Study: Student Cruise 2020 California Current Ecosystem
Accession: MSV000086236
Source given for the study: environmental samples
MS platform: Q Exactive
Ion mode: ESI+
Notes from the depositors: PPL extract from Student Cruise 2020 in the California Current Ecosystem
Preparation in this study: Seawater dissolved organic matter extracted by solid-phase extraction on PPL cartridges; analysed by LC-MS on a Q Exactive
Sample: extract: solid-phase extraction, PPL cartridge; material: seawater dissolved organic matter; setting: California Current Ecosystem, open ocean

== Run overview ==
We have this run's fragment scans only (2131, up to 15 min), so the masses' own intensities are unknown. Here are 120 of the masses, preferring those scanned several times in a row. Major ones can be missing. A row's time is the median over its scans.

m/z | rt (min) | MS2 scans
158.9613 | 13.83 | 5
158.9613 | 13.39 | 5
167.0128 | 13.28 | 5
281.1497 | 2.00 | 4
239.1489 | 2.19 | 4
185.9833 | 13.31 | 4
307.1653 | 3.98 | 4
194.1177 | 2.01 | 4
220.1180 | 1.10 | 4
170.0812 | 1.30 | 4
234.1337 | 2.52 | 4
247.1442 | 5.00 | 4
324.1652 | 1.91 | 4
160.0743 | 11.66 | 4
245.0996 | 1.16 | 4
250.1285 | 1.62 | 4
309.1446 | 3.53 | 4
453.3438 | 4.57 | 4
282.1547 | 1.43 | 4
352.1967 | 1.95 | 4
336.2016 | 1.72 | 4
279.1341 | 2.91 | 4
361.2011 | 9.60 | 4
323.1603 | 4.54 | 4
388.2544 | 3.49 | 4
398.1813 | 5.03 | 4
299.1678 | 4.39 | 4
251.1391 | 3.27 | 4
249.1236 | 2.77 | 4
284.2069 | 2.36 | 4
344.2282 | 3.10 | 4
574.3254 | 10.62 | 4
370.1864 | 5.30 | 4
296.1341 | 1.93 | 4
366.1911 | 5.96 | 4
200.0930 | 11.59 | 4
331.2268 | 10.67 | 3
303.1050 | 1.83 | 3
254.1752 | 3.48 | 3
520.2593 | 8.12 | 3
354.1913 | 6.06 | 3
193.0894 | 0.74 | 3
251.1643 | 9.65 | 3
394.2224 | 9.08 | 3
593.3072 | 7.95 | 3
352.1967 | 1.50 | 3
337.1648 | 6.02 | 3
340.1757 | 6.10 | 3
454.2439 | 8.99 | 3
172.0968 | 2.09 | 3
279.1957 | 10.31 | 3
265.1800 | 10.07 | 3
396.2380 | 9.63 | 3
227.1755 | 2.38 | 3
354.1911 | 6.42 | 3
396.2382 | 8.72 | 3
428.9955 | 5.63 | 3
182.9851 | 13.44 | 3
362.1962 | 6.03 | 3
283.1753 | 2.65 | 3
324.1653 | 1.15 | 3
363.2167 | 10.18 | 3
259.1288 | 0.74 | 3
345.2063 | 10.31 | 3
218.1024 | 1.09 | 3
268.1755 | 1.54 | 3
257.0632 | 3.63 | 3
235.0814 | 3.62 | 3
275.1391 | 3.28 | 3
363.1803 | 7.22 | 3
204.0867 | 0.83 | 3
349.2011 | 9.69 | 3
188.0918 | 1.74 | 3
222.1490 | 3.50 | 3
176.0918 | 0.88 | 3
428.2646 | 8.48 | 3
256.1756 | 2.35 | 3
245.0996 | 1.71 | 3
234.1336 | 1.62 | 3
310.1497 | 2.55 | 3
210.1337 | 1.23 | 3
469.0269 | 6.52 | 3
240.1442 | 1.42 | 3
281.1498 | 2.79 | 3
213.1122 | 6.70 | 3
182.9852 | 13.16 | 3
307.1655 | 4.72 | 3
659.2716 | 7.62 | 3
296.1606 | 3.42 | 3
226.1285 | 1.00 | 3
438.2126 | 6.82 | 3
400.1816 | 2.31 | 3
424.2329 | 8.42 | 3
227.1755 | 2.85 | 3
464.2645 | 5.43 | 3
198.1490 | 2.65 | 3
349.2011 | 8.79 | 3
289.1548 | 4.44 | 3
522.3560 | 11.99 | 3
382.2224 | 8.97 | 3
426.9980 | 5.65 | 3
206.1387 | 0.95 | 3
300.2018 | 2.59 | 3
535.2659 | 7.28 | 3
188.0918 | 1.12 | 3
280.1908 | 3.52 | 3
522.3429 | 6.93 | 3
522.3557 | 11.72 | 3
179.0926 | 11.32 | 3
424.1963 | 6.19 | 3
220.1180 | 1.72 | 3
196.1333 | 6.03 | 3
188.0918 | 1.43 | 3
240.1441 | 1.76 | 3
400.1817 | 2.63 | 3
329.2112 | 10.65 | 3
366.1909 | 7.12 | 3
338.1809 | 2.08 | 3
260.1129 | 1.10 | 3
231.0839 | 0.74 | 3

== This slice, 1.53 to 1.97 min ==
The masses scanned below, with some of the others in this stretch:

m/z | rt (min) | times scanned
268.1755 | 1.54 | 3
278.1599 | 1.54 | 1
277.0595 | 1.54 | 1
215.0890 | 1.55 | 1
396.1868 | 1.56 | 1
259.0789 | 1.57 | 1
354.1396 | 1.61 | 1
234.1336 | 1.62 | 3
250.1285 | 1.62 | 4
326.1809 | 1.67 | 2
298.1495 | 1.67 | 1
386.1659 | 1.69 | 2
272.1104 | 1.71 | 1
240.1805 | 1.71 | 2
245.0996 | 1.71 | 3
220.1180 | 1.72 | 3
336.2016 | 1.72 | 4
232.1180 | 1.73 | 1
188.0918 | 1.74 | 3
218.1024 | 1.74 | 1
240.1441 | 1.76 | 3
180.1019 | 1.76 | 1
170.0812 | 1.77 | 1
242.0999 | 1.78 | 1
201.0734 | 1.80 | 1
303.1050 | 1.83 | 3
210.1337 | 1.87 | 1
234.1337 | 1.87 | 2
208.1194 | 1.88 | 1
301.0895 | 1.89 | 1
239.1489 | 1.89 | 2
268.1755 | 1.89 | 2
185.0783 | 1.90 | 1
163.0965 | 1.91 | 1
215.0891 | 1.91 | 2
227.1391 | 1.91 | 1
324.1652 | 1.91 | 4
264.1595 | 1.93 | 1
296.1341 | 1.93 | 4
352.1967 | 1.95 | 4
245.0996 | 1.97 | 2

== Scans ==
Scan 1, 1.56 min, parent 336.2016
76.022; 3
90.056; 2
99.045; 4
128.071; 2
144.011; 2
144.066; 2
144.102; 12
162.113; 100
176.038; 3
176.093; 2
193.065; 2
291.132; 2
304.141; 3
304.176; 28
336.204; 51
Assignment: Ion C15H30NO7+, likely [M+H]+ of C15H29NO7; structure open.
Peak formulas, by exact mass:
m/z 99.045 C5H7O2+
m/z 144.102 C7H14NO2+
m/z 162.113 C7H16NO3+
m/z 336.204 C15H30NO7+ precursor

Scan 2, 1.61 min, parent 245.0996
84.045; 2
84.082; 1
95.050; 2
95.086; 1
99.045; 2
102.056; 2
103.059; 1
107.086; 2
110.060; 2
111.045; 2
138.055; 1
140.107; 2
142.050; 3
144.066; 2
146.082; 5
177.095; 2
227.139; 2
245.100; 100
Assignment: Small ions: 140.107 C8H14NO+, 138.055 C7H8NO2+, 110.060 C6H8NO+, 107.086 C8H11+, 95.086 C7H11+, 95.050 C6H7O+, 84.045 C4H6NO+.

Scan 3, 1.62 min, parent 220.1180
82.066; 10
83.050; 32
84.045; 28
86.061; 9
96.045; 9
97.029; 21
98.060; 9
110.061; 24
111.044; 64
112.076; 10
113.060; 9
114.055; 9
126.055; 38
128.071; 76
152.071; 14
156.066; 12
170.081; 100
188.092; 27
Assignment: Ion C9H18NO5+, likely [M+H]+ of C9H17NO5; structure open. Likely class: Organooxygen compounds.
Peak formulas, by exact mass:
m/z 82.066 C5H8N+
m/z 83.050 C5H7O+
m/z 84.045 C4H6NO+
m/z 86.061 C4H8NO+
m/z 96.045 C5H6NO+
m/z 97.029 C5H5O2+
m/z 98.060 C5H8NO+
m/z 110.061 C6H8NO+
m/z 111.044 C6H7O2+
m/z 112.076 C6H10NO+
m/z 113.060 C6H9O2+
m/z 114.055 C5H8NO2+
m/z 126.055 C6H8NO2+
m/z 128.071 C6H10NO2+ loss of C3H8O3
m/z 152.071 C8H10NO2+
m/z 156.066 C7H10NO3+
m/z 170.081 C8H12NO3+
m/z 188.092 C8H14NO4+ loss of CH4O

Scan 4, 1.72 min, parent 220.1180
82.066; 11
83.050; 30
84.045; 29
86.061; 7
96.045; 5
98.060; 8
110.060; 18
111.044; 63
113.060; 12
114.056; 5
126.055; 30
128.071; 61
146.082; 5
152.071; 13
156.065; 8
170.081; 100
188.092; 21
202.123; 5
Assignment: Ion C9H18NO5+, likely [M+H]+ of C9H17NO5; structure open. Likely class: Organooxygen compounds.
Peak formulas, by exact mass:
m/z 82.066 C5H8N+
m/z 83.050 C5H7O+
m/z 84.045 C4H6NO+
m/z 86.061 C4H8NO+
m/z 96.045 C5H6NO+
m/z 98.060 C5H8NO+
m/z 110.060 C6H8NO+
m/z 111.044 C6H7O2+
m/z 113.060 C6H9O2+
m/z 114.056 C5H8NO2+
m/z 126.055 C6H8NO2+
m/z 128.071 C6H10NO2+ loss of C3H8O3
m/z 146.082 C6H12NO3+ loss of C3H6O2
m/z 152.071 C8H10NO2+
m/z 156.065 C7H10NO3+
m/z 170.081 C8H12NO3+
m/z 188.092 C8H14NO4+ loss of CH4O

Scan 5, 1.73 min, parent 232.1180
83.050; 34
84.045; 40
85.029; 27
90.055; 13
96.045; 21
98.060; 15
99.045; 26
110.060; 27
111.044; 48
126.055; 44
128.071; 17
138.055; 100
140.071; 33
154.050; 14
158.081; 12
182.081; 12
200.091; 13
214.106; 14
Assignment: Composition C10H18NO5+; not identified further.
Peak formulas, by exact mass:
m/z 83.050 C5H7O+
m/z 84.045 C4H6NO+
m/z 85.029 C4H5O2+
m/z 90.055 C3H8NO2+
m/z 96.045 C5H6NO+
m/z 98.060 C5H8NO+
m/z 99.045 C5H7O2+
m/z 110.060 C6H8NO+
m/z 111.044 C6H7O2+
m/z 126.055 C6H8NO2+
m/z 128.071 C6H10NO2+
m/z 138.055 C7H8NO2+
m/z 140.071 C7H10NO2+ loss of C3H8O3
m/z 154.050 C7H8NO3+
m/z 158.081 C7H12NO3+ loss of C3H6O2
m/z 182.081 C9H12NO3+

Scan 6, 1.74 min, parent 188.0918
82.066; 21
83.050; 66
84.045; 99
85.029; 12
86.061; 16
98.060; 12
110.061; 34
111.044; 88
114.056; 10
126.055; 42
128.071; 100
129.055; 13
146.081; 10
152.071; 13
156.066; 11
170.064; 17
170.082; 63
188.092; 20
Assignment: Composition C8H14NO4+; not identified further. Likely class: Organooxygen compounds. Possibly formed in the source.
Peak formulas, by exact mass:
m/z 82.066 C5H8N+
m/z 83.050 C5H7O+
m/z 84.045 C4H6NO+
m/z 85.029 C4H5O2+
m/z 86.061 C4H8NO+
m/z 98.060 C5H8NO+ loss of C3H6O3
m/z 110.061 C6H8NO+ loss of C2H6O3
m/z 111.044 C6H7O2+ loss of C2H7NO2
m/z 114.056 C5H8NO2+ loss of C3H6O2
m/z 126.055 C6H8NO2+ loss of C2H6O2
m/z 128.071 C6H10NO2+ loss of C2H4O2
m/z 129.055 C6H9O3+ loss of C2H5NO
m/z 146.081 C6H12NO3+ loss of C2H2O
m/z 152.071 C8H10NO2+ loss of 2 H2O
m/z 156.066 C7H10NO3+ loss of CH4O
m/z 170.082 C8H12NO3+ loss of H2O
m/z 188.092 C8H14NO4+ precursor

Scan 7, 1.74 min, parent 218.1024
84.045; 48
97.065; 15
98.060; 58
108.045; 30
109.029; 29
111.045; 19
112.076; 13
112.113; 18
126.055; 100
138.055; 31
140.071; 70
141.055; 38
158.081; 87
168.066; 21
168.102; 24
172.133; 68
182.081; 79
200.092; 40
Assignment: Composition C9H16NO5+; not identified further.
Peak formulas, by exact mass:
m/z 84.045 C4H6NO+
m/z 97.065 C6H9O+
m/z 98.060 C5H8NO+
m/z 108.045 C6H6NO+
m/z 109.029 C6H5O2+
m/z 111.045 C6H7O2+
m/z 112.076 C6H10NO+
m/z 112.113 C7H14N+
m/z 126.055 C6H8NO2+ loss of C3H8O3
m/z 138.055 C7H8NO2+
m/z 140.071 C7H10NO2+ loss of C2H6O3
m/z 141.055 C7H9O3+ loss of C2H7NO2
m/z 158.081 C7H12NO3+ loss of C2H4O2
m/z 168.066 C8H10NO3+
m/z 182.081 C9H12NO3+ loss of 2 H2O
m/z 200.092 C9H14NO4+ loss of H2O

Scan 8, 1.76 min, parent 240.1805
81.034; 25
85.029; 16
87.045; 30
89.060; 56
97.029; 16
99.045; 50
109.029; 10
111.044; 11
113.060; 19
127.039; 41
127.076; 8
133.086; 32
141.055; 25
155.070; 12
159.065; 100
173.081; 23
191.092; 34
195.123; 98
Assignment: Ion C10H26NO5+, likely [M+NH4]+ of C10H22O5; structure open.
Peak formulas, by exact mass:
m/z 81.034 C5H5O+
m/z 85.029 C4H5O2+
m/z 87.045 C4H7O2+
m/z 89.060 C4H9O2+
m/z 97.029 C5H5O2+
m/z 99.045 C5H7O2+
m/z 111.044 C6H7O2+
m/z 113.060 C6H9O2+
m/z 127.076 C7H11O2+
m/z 195.123 C8H19O5+ loss of C2H7N

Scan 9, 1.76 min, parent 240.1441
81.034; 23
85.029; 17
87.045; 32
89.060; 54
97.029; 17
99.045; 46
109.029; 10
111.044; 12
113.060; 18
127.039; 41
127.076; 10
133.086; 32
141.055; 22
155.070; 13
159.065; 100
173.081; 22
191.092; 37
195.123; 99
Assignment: Composition C9H22NO6+; not identified further.
Peak formulas, by exact mass:
m/z 81.034 C5H5O+
m/z 85.029 C4H5O2+
m/z 87.045 C4H7O2+
m/z 89.060 C4H9O2+
m/z 97.029 C5H5O2+
m/z 99.045 C5H7O2+
m/z 109.029 C6H5O2+
m/z 111.044 C6H7O2+
m/z 113.060 C6H9O2+
m/z 127.039 C6H7O3+
m/z 127.076 C7H11O2+
m/z 141.055 C7H9O3+
m/z 155.070 C8H11O3+
m/z 159.065 C7H11O4+
m/z 173.081 C8H13O4+
m/z 191.092 C8H15O5+
m/z 195.123 C8H19O5+ loss of CH3NO

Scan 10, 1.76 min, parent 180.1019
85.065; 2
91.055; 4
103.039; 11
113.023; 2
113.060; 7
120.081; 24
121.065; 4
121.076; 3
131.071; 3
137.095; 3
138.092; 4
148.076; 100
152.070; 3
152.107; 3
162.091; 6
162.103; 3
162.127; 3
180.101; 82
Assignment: Ion C10H14NO2+, likely [M+H]+ of C10H13NO2; structure open.
Peak formulas, by exact mass:
m/z 113.060 C6H9O2+ loss of C4H5N
m/z 120.081 C8H10N+ loss of C2H4O2
m/z 121.065 C8H9O+ loss of C2H5NO
m/z 148.076 C9H10NO+ loss of CH4O
m/z 162.091 C10H12NO+ loss of H2O
m/z 180.101 C10H14NO2+ precursor
Structure candidates for C10H13NO2 [M+H]+, most likely first:
Methyl 2-(dimethylamino)benzoate, COC(=O)c1ccccc1N(C)C: 20%
not listed: 80%

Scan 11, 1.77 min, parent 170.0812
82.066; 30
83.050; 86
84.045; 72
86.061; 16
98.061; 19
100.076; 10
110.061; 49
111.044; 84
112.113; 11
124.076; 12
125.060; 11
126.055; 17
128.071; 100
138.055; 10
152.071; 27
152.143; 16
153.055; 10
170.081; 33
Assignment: Composition C8H12NO3+; not identified further. Possibly formed in the source.
Peak formulas, by exact mass:
m/z 82.066 C5H8N+ loss of C3H4O3
m/z 83.050 C5H7O+ loss of C3H5NO2
m/z 84.045 C4H6NO+ loss of C4H6O2
m/z 86.061 C4H8NO+ loss of C4H4O2
m/z 98.061 C5H8NO+ loss of C3H4O2
m/z 100.076 C5H10NO+ loss of C3H2O2
m/z 110.061 C6H8NO+ loss of C2H4O2
m/z 111.044 C6H7O2+ loss of C2H5NO
m/z 124.076 C7H10NO+ loss of CH2O2
m/z 125.060 C7H9O2+ loss of CH3NO
m/z 126.055 C6H8NO2+ loss of C2H4O
m/z 128.071 C6H10NO2+ loss of C2H2O
m/z 138.055 C7H8NO2+ loss of CH4O
m/z 152.071 C8H10NO2+ loss of H2O
m/z 153.055 C8H9O3+ loss of NH3
m/z 170.081 C8H12NO3+ precursor

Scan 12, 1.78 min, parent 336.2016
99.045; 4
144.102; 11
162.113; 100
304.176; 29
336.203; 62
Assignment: Tentative composition C15H30NO7+.
Peak formulas, by exact mass:
m/z 144.102 C7H14NO2+
m/z 162.113 C7H16NO3+
m/z 304.176 C14H26NO6+ loss of CH4O
m/z 336.203 C15H30NO7+ precursor

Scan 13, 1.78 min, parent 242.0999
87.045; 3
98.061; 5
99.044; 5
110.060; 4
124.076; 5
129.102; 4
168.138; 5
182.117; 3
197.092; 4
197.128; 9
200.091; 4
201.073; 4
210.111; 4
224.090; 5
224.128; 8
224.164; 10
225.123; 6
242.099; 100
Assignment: Appears at about the same time as scan 3, and together they fit one molecule, C9H17NO5, as [M+H]+ there and [M+Na]+ here. Without that clue: Losses from the precursor: H2O to 224.090. Small ions: 99.044 C5H7O2+, 98.061 C5H8NO+, 87.045 C4H7O2+.

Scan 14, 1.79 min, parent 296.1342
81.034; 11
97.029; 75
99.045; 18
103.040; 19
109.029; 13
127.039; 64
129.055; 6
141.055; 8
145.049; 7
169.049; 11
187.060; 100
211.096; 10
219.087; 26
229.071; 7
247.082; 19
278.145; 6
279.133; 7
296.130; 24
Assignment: Ion C11H22NO8+, likely [M+NH4]+ of C11H18O8; structure open.
Peak formulas, by exact mass:
m/z 81.034 C5H5O+
m/z 97.029 C5H5O2+
m/z 99.045 C5H7O2+
m/z 103.040 C4H7O3+
m/z 109.029 C6H5O2+
m/z 127.039 C6H7O3+
m/z 129.055 C6H9O3+
m/z 141.055 C7H9O3+
m/z 145.049 C6H9O4+
m/z 169.049 C8H9O4+
m/z 187.060 C8H11O5+
m/z 219.087 C9H15O6+ loss of C2H7NO2
m/z 229.071 C10H13O6+
m/z 247.082 C10H15O7+

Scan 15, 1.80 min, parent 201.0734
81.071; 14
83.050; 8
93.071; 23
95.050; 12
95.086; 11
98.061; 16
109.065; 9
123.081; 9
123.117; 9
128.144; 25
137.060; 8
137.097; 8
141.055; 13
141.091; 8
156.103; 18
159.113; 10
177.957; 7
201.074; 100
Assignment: Small ions: 98.061 C5H8NO+.

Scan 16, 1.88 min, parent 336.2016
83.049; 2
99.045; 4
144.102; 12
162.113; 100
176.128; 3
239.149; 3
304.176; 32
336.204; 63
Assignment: Ion C15H30NO7+, likely [M+H]+ of C15H29NO7; structure open.
Peak formulas, by exact mass:
m/z 99.045 C5H7O2+
m/z 144.102 C7H14NO2+
m/z 162.113 C7H16NO3+
m/z 304.176 C14H26NO6+ loss of CH4O
m/z 336.204 C15H30NO7+ precursor

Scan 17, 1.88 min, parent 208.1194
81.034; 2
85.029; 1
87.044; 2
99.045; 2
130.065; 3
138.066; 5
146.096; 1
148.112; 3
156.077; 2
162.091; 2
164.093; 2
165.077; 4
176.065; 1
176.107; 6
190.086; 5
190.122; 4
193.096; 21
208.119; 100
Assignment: Tentative composition C9H14N5O+.
Peak formulas, by exact mass:
m/z 81.034 C5H5O+
m/z 138.066 C6H8N3O+ loss of C3H6N2
m/z 165.077 C7H9N4O+ loss of C2H5N
m/z 190.086 C9H10N4O+•
m/z 193.096 C8H11N5O+•
m/z 208.119 C9H14N5O+ precursor
Structure candidates for C9H13N5O [M+H]+, most likely first:
2-(dimethylamino)-3,7-dimethylpurin-6-one, CN(C)c1nc(=O)c2c(ncn2C)n1C: 9%
2-(dimethylamino)-1,9-dimethylpurin-6-one, CN(C)c1nc2c(ncn2C)c(=O)n1C: 6%
not listed: 85%

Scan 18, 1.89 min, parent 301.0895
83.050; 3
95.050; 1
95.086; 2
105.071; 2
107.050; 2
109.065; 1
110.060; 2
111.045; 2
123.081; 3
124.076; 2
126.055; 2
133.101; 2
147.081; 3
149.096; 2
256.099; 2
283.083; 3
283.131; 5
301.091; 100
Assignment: Elutes with scan 14, and together they fit one molecule, C11H18O8, as [M+NH4]+ there and [M+Na]+ here. That would make the ion C11H18NaO8+.
Peak formulas, by exact mass:
m/z 83.050 C5H7O+
m/z 95.050 C6H7O+
m/z 95.086 C7H11+
m/z 105.071 C8H9+
m/z 107.050 C7H7O+
m/z 109.065 C7H9O+
m/z 111.045 C6H7O2+
m/z 123.081 C8H11O+
m/z 147.081 C10H11O+
m/z 149.096 C10H13O+
m/z 301.091 C11H18NaO8+ precursor

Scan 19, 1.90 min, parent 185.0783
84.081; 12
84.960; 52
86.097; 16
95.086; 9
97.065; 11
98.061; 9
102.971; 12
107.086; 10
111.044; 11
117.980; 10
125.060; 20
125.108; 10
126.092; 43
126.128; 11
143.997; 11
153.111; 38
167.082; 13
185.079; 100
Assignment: Small ions: 111.044 C6H7O2+.

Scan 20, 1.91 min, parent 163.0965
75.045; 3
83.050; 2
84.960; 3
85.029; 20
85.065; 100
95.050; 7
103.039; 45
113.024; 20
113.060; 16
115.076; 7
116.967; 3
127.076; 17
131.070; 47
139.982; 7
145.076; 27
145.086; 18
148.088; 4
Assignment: Composition C7H15O4+; not identified further.
Peak formulas, by exact mass:
m/z 85.029 C4H5O2+
m/z 85.065 C5H9O+ loss of C2H6O3
m/z 95.050 C6H7O+
m/z 103.039 C4H7O3+ loss of C3H8O
m/z 113.060 C6H9O2+
m/z 115.076 C6H11O2+ loss of CH4O2
m/z 127.076 C7H11O2+ loss of 2 H2O
m/z 131.070 C6H11O3+ loss of CH4O

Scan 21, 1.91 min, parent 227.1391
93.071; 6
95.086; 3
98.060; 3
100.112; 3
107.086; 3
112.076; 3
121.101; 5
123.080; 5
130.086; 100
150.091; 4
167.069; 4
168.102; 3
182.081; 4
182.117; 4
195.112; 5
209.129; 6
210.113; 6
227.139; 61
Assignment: Ion C11H19N2O3+, likely [M+H]+ of C11H18N2O3; structure open. Likely class: Carboxylic acids and derivatives.
Peak formulas, by exact mass:
m/z 93.071 C7H9+
m/z 121.101 C9H13+
m/z 123.080 C8H11O+
m/z 130.086 C6H12NO2+ loss of C5H7NO
m/z 209.129 C11H17N2O2+ loss of H2O
m/z 210.113 C11H16NO3+ loss of NH3
m/z 227.139 C11H19N2O3+ precursor

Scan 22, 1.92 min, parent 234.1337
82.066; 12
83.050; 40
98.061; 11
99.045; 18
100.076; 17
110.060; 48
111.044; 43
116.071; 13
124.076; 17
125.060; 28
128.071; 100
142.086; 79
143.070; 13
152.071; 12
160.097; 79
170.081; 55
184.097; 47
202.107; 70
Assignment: [M+H]+ of C10H19NO5; a weak lead is N-(4-hydroxy-2,5-dimethoxy-6-methyloxan-3-yl)acetamide, COC1OC(C)C(OC)C(O)C1NC(C)=O or something close to it. Likely class: Organooxygen compounds.
Peak formulas, by exact mass:
m/z 82.066 C5H8N+
m/z 83.050 C5H7O+
m/z 98.061 C5H8NO+
m/z 99.045 C5H7O2+
m/z 100.076 C5H10NO+
m/z 110.060 C6H8NO+
m/z 111.044 C6H7O2+
m/z 116.071 C5H10NO2+
m/z 124.076 C7H10NO+
m/z 125.060 C7H9O2+
m/z 128.071 C6H10NO2+
m/z 142.086 C7H12NO2+ loss of C3H8O3
m/z 143.070 C7H11O3+ loss of C3H9NO2
m/z 152.071 C8H10NO2+
m/z 160.097 C7H14NO3+ loss of C3H6O2
m/z 170.081 C8H12NO3+
m/z 184.097 C9H14NO3+
m/z 202.107 C9H16NO4+ loss of CH4O

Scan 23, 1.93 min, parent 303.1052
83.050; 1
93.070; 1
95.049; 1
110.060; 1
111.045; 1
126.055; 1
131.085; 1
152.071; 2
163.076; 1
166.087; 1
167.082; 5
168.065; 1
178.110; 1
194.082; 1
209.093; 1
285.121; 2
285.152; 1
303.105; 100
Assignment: Tentative composition C11H20NaO8+. Another ion of the same compound would help confirm this.

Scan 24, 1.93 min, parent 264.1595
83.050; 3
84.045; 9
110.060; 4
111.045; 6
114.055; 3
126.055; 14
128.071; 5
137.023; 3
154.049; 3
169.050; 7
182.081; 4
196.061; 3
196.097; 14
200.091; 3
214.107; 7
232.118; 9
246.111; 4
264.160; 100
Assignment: Tentative composition C15H22NO3+. This scan alone may not settle the call.
Peak formulas, by exact mass:
m/z 83.050 C5H7O+
m/z 84.045 C4H6NO+
m/z 110.060 C6H8NO+
m/z 111.045 C6H7O2+
m/z 114.055 C5H8NO2+
m/z 126.055 C6H8NO2+
m/z 128.071 C6H10NO2+
m/z 137.023 C7H5O3+
m/z 182.081 C9H12NO3+ loss of C6H10
m/z 196.097 C10H14NO3+ loss of C5H8
m/z 264.160 C15H22NO3+ precursor

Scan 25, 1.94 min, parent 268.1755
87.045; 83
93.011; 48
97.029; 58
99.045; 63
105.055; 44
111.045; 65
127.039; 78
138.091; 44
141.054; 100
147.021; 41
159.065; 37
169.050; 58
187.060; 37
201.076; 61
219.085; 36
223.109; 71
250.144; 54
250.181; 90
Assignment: Tentative composition C11H26NO6+. The call may need more than this one scan.
Peak formulas, by exact mass:
m/z 87.045 C4H7O2+
m/z 97.029 C5H5O2+
m/z 99.045 C5H7O2+
m/z 105.055 C4H9O3+
m/z 111.045 C6H7O2+
m/z 127.039 C6H7O3+
m/z 141.054 C7H9O3+

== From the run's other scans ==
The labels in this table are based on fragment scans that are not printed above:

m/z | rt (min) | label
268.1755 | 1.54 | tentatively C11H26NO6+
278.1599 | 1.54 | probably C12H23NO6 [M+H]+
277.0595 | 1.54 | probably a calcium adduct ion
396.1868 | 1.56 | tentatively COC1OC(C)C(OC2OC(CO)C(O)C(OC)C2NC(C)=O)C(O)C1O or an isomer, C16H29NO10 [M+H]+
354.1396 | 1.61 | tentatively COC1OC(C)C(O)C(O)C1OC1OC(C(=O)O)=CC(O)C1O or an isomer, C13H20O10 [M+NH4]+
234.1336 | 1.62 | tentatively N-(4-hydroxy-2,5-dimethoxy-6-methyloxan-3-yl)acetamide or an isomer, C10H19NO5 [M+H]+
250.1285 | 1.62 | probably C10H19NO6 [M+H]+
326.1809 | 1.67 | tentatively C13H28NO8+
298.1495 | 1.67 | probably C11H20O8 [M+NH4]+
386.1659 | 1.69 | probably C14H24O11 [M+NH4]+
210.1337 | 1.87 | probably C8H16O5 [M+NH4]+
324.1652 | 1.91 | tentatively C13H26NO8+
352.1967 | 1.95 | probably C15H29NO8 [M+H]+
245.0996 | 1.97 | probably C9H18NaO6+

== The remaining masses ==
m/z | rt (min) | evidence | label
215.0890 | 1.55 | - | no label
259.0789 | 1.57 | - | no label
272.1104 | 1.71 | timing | probably [M+Na]+ of the molecule that gives 250.1285 (C10H19NO6)
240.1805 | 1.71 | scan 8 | probably C10H22O5 [M+NH4]+
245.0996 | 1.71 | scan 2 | no label
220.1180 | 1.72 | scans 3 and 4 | probably C9H17NO5 [M+H]+
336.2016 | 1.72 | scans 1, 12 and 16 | probably C15H29NO7 [M+H]+
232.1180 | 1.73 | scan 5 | C10H18NO5+
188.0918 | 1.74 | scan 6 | C8H14NO4+
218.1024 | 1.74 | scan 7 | C9H16NO5+
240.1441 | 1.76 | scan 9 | C9H22NO6+
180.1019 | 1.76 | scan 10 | probably C10H13NO2 [M+H]+
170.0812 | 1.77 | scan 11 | C8H12NO3+
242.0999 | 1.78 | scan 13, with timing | probably [M+Na]+ of the molecule that gives 220.1180 (C9H17NO5)
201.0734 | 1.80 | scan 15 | no label
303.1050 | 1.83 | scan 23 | tentatively C11H20NaO8+
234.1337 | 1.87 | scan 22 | tentatively N-(4-hydroxy-2,5-dimethoxy-6-methyloxan-3-yl)acetamide or an isomer, C10H19NO5 [M+H]+
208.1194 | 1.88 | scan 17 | tentatively C9H14N5O+
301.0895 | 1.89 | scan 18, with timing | probably [M+Na]+ of the molecule that gives 296.1341 (C11H18O8)
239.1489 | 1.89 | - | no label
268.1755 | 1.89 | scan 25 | tentatively C11H26NO6+
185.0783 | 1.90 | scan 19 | no label
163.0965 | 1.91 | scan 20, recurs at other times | C7H15O4+ (perhaps background, or a peak's tail)
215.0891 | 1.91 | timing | probably [M+Na]+ of the molecule that gives 210.1337 (C8H16O5)
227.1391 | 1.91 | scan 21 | probably C11H18N2O3 [M+H]+
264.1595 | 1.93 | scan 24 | tentatively C15H22NO3+
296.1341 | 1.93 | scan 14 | probably C11H18O8 [M+NH4]+

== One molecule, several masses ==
- At 1.62 min, 2 masses probably come from one molecule, C10H19NO6: 250.1285 [M+H]+ and 272.1104 [M+Na]+.
- At 1.72 min, 2 masses probably come from one molecule, C9H17NO5: 220.1180 [M+H]+ and 242.0999 [M+Na]+.
- At 1.87 min, 2 masses probably come from one molecule, C8H16O5: 210.1337 [M+NH4]+ and 215.0891 [M+Na]+.
- At 1.93 min, 2 masses probably come from one molecule, C11H18O8: 296.1341 [M+NH4]+ and 301.0895 [M+Na]+.